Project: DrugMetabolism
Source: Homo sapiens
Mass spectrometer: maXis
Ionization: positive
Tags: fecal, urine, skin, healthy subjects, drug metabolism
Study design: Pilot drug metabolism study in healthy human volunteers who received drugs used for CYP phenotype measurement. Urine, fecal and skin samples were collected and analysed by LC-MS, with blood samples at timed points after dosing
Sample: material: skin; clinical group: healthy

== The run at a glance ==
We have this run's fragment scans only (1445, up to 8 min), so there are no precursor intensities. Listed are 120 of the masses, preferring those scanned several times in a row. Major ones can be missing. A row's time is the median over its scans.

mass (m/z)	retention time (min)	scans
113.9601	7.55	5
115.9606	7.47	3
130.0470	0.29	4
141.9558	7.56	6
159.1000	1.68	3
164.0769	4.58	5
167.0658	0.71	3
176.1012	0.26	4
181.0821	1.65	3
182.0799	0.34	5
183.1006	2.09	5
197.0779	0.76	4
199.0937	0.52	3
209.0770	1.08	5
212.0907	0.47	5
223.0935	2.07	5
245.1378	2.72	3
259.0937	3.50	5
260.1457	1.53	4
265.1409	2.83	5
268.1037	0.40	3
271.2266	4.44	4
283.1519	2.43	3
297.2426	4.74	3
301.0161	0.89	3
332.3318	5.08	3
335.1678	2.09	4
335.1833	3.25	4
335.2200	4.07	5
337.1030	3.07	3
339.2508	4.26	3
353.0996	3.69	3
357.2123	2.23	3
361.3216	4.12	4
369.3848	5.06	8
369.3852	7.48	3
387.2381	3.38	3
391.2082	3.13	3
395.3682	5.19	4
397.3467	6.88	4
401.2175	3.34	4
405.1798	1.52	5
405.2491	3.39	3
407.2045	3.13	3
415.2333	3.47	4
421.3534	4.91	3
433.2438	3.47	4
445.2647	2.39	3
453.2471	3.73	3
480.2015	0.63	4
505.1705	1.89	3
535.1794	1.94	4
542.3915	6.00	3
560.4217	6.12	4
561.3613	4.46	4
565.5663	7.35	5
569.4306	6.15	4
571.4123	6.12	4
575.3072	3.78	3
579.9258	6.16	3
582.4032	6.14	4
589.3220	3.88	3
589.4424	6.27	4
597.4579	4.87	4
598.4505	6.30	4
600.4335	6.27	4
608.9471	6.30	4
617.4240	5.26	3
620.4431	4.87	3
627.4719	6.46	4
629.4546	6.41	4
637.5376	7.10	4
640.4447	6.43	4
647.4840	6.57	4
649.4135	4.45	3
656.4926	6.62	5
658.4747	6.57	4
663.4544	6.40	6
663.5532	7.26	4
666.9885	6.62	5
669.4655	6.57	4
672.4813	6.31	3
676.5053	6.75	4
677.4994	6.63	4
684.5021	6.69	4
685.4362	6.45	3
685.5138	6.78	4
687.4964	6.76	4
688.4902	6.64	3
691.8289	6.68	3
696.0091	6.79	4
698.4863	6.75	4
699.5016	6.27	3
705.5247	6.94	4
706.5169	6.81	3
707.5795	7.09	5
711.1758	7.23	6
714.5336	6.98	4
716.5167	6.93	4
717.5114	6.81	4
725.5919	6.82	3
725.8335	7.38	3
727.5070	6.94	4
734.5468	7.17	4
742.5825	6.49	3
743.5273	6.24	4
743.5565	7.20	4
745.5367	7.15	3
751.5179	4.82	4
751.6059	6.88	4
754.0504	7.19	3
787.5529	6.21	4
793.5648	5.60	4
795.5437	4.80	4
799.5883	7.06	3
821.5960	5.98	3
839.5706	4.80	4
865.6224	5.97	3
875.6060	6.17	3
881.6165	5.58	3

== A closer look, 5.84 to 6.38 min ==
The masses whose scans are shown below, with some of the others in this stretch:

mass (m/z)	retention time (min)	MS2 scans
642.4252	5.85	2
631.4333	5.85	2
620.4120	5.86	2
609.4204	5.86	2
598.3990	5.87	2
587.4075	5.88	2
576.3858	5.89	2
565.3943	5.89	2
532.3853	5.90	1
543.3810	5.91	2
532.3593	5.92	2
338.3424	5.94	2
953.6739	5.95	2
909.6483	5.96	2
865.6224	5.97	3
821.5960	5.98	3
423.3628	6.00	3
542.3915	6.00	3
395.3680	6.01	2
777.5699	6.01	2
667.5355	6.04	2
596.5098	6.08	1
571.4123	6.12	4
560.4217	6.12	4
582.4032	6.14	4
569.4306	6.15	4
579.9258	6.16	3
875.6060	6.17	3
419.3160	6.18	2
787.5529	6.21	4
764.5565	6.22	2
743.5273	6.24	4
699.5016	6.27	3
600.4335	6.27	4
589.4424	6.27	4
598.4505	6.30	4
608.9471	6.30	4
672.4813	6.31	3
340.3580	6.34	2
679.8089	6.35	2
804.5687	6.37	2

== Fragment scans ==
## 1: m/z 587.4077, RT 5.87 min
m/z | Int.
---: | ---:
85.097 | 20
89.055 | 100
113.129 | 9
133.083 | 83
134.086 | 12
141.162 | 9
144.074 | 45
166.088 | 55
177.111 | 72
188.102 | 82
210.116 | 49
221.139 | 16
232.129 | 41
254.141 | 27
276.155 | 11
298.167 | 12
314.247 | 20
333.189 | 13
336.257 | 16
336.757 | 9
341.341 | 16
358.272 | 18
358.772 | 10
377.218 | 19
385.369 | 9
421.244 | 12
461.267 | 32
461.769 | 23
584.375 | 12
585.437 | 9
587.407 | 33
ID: Fragments with one fitting formula: 144.074 C5H10N3O2+, 141.162 C10H21+.

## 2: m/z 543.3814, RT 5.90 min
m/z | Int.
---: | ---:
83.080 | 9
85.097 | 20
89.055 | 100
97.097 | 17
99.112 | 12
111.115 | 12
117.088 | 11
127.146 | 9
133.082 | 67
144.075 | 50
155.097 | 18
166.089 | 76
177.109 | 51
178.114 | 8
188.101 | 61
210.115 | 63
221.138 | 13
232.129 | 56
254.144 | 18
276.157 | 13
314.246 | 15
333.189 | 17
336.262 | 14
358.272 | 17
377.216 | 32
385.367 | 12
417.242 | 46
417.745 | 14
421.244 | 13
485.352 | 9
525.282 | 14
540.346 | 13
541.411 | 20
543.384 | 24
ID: Fragments with one fitting formula: 144.075 C5H10N3O2+, 111.115 C8H15+.

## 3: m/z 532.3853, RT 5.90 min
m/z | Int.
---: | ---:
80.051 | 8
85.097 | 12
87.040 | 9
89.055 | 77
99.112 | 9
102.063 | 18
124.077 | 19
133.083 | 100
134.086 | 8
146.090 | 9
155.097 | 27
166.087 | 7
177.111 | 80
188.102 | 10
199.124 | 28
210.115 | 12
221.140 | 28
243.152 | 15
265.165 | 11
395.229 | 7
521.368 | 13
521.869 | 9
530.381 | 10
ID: Fragments with one fitting formula: 146.090 C5H12N3O2+, 80.051 C5H6N+.

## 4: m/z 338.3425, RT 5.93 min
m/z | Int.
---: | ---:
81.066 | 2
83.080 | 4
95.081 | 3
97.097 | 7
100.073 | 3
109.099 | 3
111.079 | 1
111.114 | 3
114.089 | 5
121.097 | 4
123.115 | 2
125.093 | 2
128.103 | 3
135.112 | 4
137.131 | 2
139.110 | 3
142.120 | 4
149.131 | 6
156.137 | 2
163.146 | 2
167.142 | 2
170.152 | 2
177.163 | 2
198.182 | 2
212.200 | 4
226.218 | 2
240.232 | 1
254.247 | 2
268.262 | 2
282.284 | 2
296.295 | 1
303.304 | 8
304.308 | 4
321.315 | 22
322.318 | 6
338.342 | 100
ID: C22H44NO+; most likely C22H43NO as [M+H]+. No structure assigned. This scan alone may not settle the call.
Peak formulas, by exact mass:
109.099: C8H13+
111.079: C7H11O+
123.115: C9H15+
137.131: C10H17+
139.110: C9H15O+
149.131: C11H17+
156.137: C9H18NO+
163.146: C12H19+
167.142: C11H19O+
170.152: C10H20NO+
177.163: C13H21+
212.200: C13H26NO+
226.218: C14H28NO+
240.232: C15H30NO+ (C7H14 lost)
254.247: C16H32NO+ (C6H12 lost)
268.262: C17H34NO+ (C5H10 lost)
296.295: C19H38NO+ (C3H6 lost)
303.304: C22H39+ (H2O + NH3 lost)
321.315: C22H41O+ (NH3 lost)
338.342: C22H44NO+ precursor

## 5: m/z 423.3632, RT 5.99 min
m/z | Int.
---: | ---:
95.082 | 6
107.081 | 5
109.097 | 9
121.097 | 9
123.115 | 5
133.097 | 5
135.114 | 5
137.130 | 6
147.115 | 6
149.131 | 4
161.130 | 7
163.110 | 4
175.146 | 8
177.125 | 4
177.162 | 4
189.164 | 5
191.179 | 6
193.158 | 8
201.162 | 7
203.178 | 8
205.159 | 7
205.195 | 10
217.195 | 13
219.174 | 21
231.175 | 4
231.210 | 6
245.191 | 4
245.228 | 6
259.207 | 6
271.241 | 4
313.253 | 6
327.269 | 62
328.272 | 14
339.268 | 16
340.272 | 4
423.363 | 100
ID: C30H47O+; most likely C30H46O as [M+H]+. No structure assigned.
Peak formulas, by exact mass:
123.115: C9H15+
137.130: C10H17+
147.115: C11H15+
149.131: C11H17+
163.110: C11H15O+
175.146: C13H19+
177.125: C12H17O+
177.162: C13H21+
189.164: C14H21+
191.179: C14H23+
193.158: C13H21O+
201.162: C15H21+
203.178: C15H23+
205.159: C14H21O+
205.195: C15H25+
217.195: C16H25+
219.174: C15H23O+
231.175: C16H23O+
231.210: C17H27+
245.191: C17H25O+
259.207: C18H27O+
271.241: C20H31+
313.253: C22H33O+
327.269: C23H35O+ (C7H12 lost)
339.268: C24H35O+ (C6H12 lost)
423.363: C30H47O+ precursor

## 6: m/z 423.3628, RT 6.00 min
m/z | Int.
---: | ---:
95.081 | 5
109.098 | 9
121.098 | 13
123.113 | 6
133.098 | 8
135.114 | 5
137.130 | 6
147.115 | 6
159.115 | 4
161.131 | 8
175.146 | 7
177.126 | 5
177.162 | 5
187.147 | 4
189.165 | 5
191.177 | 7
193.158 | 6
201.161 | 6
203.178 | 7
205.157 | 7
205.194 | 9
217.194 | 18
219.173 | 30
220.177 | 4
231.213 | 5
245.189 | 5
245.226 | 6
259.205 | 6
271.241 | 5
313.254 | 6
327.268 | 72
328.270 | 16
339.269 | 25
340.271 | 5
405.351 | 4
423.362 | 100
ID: C30H47O+; most likely C30H46O as [M+H]+. No structure assigned.
Peak formulas, by exact mass:
147.115: C11H15+
159.115: C12H15+
161.131: C12H17+
175.146: C13H19+
177.126: C12H17O+
177.162: C13H21+
187.147: C14H19+
189.165: C14H21+
191.177: C14H23+
193.158: C13H21O+
201.161: C15H21+
203.178: C15H23+
205.157: C14H21O+
205.194: C15H25+
217.194: C16H25+
219.173: C15H23O+
245.189: C17H25O+
245.226: C18H29+
259.205: C18H27O+
271.241: C20H31+
313.254: C22H33O+
327.268: C23H35O+ (C7H12 lost)
339.269: C24H35O+ (C6H12 lost)
405.351: C30H45+ (H2O lost)
423.362: C30H47O+ precursor

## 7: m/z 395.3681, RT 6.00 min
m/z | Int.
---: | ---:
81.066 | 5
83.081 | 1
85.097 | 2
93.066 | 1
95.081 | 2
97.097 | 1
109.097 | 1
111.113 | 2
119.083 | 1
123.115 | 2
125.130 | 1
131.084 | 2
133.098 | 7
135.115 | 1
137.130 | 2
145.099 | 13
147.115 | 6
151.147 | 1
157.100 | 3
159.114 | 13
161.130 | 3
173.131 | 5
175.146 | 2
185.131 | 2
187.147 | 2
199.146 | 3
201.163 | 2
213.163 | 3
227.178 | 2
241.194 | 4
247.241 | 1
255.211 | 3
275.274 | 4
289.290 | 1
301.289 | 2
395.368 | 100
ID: Tentative composition C29H47+. Class: Steroids and steroid derivatives.
Structure candidates, most likely first:
Ikshusterol, CCC(CCC(C)C1CCC2C3C(O)C=C4CC(O)CCC4(C)C3CCC12C)C(C)C as [M+H-2H2O]+: 19%
Stigmast-4-ene-3,6-diol, CCC(CCC(C)C1CCC2C3CC(O)C4=CC(O)CCC4(C)C3CCC12C)C(C)C as [M+H-2H2O]+: 4%
CCC(CCC(C)C1CCC2C3C=CC4=CC=CCC4(C)C3CCC12C)C(C)C as [M+H]+: 4%
something else: 73%
Peak formulas, by exact mass:
123.115: C9H15+
125.130: C9H17+
131.084: C10H11+
135.115: C10H15+
137.130: C10H17+
147.115: C11H15+
151.147: C11H19+
157.100: C12H13+
161.130: C12H17+
173.131: C13H17+
175.146: C13H19+
185.131: C14H17+
187.147: C14H19+
199.146: C15H19+
201.163: C15H21+
213.163: C16H21+
227.178: C17H23+
241.194: C18H25+
247.241: C18H31+
255.211: C19H27+
275.274: C20H35+
289.290: C21H37+
301.289: C22H37+ (C7H10 lost)
395.368: C29H47+ precursor

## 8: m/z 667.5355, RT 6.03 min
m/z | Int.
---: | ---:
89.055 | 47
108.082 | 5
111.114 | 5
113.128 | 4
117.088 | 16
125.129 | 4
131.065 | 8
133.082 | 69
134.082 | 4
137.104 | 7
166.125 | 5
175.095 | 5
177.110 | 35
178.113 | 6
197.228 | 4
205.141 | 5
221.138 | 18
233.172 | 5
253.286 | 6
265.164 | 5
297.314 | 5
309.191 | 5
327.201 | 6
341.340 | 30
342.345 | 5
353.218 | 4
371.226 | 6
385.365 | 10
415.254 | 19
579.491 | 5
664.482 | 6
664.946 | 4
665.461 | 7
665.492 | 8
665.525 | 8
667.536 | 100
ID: Tentative composition C36H75O10+.

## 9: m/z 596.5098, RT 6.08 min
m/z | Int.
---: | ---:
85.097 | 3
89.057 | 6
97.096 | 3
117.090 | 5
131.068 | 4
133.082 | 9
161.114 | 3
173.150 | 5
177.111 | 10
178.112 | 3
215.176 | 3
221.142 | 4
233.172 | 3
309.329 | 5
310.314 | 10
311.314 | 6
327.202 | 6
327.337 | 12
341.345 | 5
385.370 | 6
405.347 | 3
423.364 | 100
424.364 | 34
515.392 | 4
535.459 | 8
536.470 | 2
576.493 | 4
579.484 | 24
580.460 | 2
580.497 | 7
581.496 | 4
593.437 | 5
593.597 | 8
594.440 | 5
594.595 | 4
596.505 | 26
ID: Composition C32H70NO8+; not identified further. This scan alone may not settle the call.

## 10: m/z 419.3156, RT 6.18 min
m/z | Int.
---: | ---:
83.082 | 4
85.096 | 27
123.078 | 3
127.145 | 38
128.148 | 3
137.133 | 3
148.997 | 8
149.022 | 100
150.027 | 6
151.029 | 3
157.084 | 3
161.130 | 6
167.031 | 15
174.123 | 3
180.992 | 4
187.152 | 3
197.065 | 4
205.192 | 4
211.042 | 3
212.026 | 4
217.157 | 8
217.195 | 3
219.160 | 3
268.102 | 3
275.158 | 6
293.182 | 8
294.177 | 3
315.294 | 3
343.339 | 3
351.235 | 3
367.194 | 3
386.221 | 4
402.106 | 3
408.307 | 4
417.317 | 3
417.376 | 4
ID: C26H43O4+; most likely C26H42O4 as [M+H]+. No structure assigned. Class: Benzene and substituted derivatives.
Structure candidates for C26H42O4 [M+H]+, most likely first:
Diisononyl phthalate, CC(C)CCCCCCOC(=O)c1ccccc1C(=O)OCCCCCCC(C)C: 26%
Bis(3,5,5-trimethylhexyl) phthalate, CC(CCOC(=O)c1ccccc1C(=O)OCCC(C)CC(C)(C)C)CC(C)(C)C: 6%
Octyl decyl phthalate, CCCCCCCCCCOC(=O)c1ccccc1C(=O)OCCCCCCCC: 6%
bis(3,4,4-trimethylhexyl) benzene-1,2-dicarboxylate, CCC(C)(C)C(C)CCOC(=O)c1ccccc1C(=O)OCCC(C)C(C)(C)CC: 4%
bis(4,5-dimethylheptyl) benzene-1,2-dicarboxylate, CCC(C)C(C)CCCOC(=O)c1ccccc1C(=O)OCCCC(C)C(C)CC: 3%
something else: 55%
Peak formulas, by exact mass:
149.022: C8H5O3+
161.130: C12H17+
217.157: C15H21O+

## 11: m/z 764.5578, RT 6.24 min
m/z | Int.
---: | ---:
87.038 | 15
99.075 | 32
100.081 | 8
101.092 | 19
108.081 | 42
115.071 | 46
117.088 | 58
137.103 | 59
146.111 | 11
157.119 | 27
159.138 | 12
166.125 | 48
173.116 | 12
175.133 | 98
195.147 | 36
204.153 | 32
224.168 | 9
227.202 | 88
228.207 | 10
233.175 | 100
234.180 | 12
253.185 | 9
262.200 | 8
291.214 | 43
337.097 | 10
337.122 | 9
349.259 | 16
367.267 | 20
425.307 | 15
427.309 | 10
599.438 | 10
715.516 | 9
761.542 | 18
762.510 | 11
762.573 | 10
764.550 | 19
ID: Composition C42H79NNaO9+; not identified further. Another ion of the same compound would help confirm this.

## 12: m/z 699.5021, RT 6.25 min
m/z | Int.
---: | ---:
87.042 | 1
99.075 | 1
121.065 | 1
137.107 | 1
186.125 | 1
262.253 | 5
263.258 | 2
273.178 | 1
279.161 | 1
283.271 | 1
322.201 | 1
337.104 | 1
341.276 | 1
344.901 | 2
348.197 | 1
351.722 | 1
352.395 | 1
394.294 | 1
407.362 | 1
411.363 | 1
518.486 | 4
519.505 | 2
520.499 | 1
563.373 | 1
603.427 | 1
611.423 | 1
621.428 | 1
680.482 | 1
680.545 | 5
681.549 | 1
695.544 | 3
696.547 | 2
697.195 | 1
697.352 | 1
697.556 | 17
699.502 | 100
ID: Likely inorganic or metal-containing ion. This scan alone may not settle the call.

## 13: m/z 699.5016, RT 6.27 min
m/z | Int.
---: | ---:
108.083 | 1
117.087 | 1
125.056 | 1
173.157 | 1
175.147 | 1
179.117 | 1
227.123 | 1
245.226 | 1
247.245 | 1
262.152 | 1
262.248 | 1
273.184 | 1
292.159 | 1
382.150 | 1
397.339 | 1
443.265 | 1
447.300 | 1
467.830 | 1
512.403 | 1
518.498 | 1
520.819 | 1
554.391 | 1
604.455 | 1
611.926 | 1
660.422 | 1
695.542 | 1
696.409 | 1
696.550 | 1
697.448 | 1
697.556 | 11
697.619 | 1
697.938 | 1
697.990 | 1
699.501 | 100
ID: Likely inorganic or metal-containing ion. This scan alone may not settle the call.

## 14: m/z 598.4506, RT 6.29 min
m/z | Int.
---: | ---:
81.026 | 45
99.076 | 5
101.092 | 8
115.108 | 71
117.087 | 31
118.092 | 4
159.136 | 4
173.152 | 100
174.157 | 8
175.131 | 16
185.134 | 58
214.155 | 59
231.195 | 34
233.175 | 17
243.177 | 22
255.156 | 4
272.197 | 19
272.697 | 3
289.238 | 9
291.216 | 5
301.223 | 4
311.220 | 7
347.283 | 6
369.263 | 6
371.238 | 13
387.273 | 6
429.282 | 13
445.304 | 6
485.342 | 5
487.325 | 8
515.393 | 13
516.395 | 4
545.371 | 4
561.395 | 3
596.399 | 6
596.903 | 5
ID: C30H64NO10+; most likely C30H60O10 as [M+NH4]+. No structure assigned.
Peak formulas, by exact mass:
173.152: C10H21O2+
175.131: C9H19O3+
185.134: C14H17+
231.195: C13H27O3+
233.175: C12H25O4+
289.238: C16H33O4+
291.216: C15H31O5+
311.220: C18H31O4+
485.342: C27H49O7+
515.393: C29H55O7+

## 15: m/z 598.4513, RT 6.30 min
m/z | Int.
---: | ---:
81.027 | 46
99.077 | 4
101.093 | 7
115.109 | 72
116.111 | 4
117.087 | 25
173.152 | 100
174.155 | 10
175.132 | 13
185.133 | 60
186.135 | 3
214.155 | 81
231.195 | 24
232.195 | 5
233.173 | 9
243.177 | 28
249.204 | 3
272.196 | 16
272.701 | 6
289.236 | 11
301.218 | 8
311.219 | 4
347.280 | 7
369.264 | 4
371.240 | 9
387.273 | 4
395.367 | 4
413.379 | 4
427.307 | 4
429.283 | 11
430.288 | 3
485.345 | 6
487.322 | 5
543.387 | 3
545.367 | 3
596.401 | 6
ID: C30H64NO10+; most likely C30H60O10 as [M+NH4]+. No structure assigned.
Peak formulas, by exact mass:
173.152: C10H21O2+
175.132: C9H19O3+
185.133: C14H17+
231.195: C13H27O3+
233.173: C12H25O4+
289.236: C16H33O4+
311.219: C18H31O4+
347.280: C19H39O5+
485.345: C27H49O7+

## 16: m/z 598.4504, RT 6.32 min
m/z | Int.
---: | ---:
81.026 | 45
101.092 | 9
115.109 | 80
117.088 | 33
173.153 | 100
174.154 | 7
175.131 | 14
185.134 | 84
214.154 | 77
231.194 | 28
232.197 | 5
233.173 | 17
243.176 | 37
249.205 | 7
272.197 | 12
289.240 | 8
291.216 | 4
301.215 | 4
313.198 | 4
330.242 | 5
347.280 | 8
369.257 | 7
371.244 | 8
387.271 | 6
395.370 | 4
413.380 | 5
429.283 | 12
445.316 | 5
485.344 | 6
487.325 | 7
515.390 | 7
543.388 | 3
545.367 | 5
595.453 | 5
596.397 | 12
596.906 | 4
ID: C30H64NO10+; most likely C30H60O10 as [M+NH4]+. No structure assigned.
Peak formulas, by exact mass:
173.153: C10H21O2+
175.131: C9H19O3+
185.134: C14H17+
231.194: C13H27O3+
233.173: C12H25O4+
243.176: C17H23O+
249.205: C13H29O4+
301.215: C20H29O2+
347.280: C19H39O5+
485.344: C27H49O7+
515.390: C29H55O7+

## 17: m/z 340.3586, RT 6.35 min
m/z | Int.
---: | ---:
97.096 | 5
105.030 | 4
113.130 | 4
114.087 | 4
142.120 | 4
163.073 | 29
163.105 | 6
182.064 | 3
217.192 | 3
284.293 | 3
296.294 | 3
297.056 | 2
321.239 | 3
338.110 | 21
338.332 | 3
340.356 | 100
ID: Tentative composition C22H46NO+. This scan alone may not settle the call.

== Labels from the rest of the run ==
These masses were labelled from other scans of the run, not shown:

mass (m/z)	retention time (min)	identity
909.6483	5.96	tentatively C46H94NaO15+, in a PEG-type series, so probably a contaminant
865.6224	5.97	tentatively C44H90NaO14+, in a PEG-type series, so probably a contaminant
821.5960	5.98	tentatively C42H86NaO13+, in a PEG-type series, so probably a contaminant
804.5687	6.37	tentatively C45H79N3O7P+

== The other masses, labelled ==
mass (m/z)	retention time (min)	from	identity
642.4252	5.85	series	likely an ethoxylated polymer, one of a series 44.026 Da apart in neutral mass
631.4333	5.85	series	likely an ethoxylated polymer, one of a series 44.026 Da apart in neutral mass
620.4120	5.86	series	likely an ethoxylated polymer, one of a series 44.026 Da apart in neutral mass
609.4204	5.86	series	likely an ethoxylated polymer, one of a series 44.026 Da apart in neutral mass
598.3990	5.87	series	likely an ethoxylated polymer, one of a series 44.026 Da apart in neutral mass
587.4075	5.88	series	likely an ethoxylated polymer, one of a series 44.026 Da apart in neutral mass
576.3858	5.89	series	likely an ethoxylated polymer, one of a series 44.026 Da apart in neutral mass
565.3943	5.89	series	likely an ethoxylated polymer, one of a series 44.026 Da apart in neutral mass
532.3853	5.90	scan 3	unassigned
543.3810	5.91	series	likely an ethoxylated polymer, one of a series 44.026 Da apart in neutral mass
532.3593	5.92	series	likely an ethoxylated polymer, one of a series 44.026 Da apart in neutral mass
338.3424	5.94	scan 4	probably C22H43NO [M+H]+
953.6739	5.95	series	likely an ethoxylated polymer, one of a series 44.026 Da apart in neutral mass
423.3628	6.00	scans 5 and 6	probably C30H46O [M+H]+
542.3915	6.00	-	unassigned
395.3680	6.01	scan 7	tentatively C29H47+
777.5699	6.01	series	likely an ethoxylated polymer, one of a series 44.026 Da apart in neutral mass
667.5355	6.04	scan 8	tentatively C36H75O10+
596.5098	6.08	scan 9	probably C32H70NO8+
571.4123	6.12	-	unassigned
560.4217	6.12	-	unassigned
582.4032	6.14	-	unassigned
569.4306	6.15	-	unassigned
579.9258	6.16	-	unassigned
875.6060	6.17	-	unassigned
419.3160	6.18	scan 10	probably C26H42O4 [M+H]+
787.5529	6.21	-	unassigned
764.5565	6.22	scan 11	probably C42H79NNaO9+
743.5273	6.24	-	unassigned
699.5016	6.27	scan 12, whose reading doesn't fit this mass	unassigned
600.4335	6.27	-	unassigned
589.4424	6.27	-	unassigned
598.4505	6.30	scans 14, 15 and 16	probably C30H60O10 [M+NH4]+
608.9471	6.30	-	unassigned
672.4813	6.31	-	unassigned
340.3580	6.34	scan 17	tentatively C22H46NO+
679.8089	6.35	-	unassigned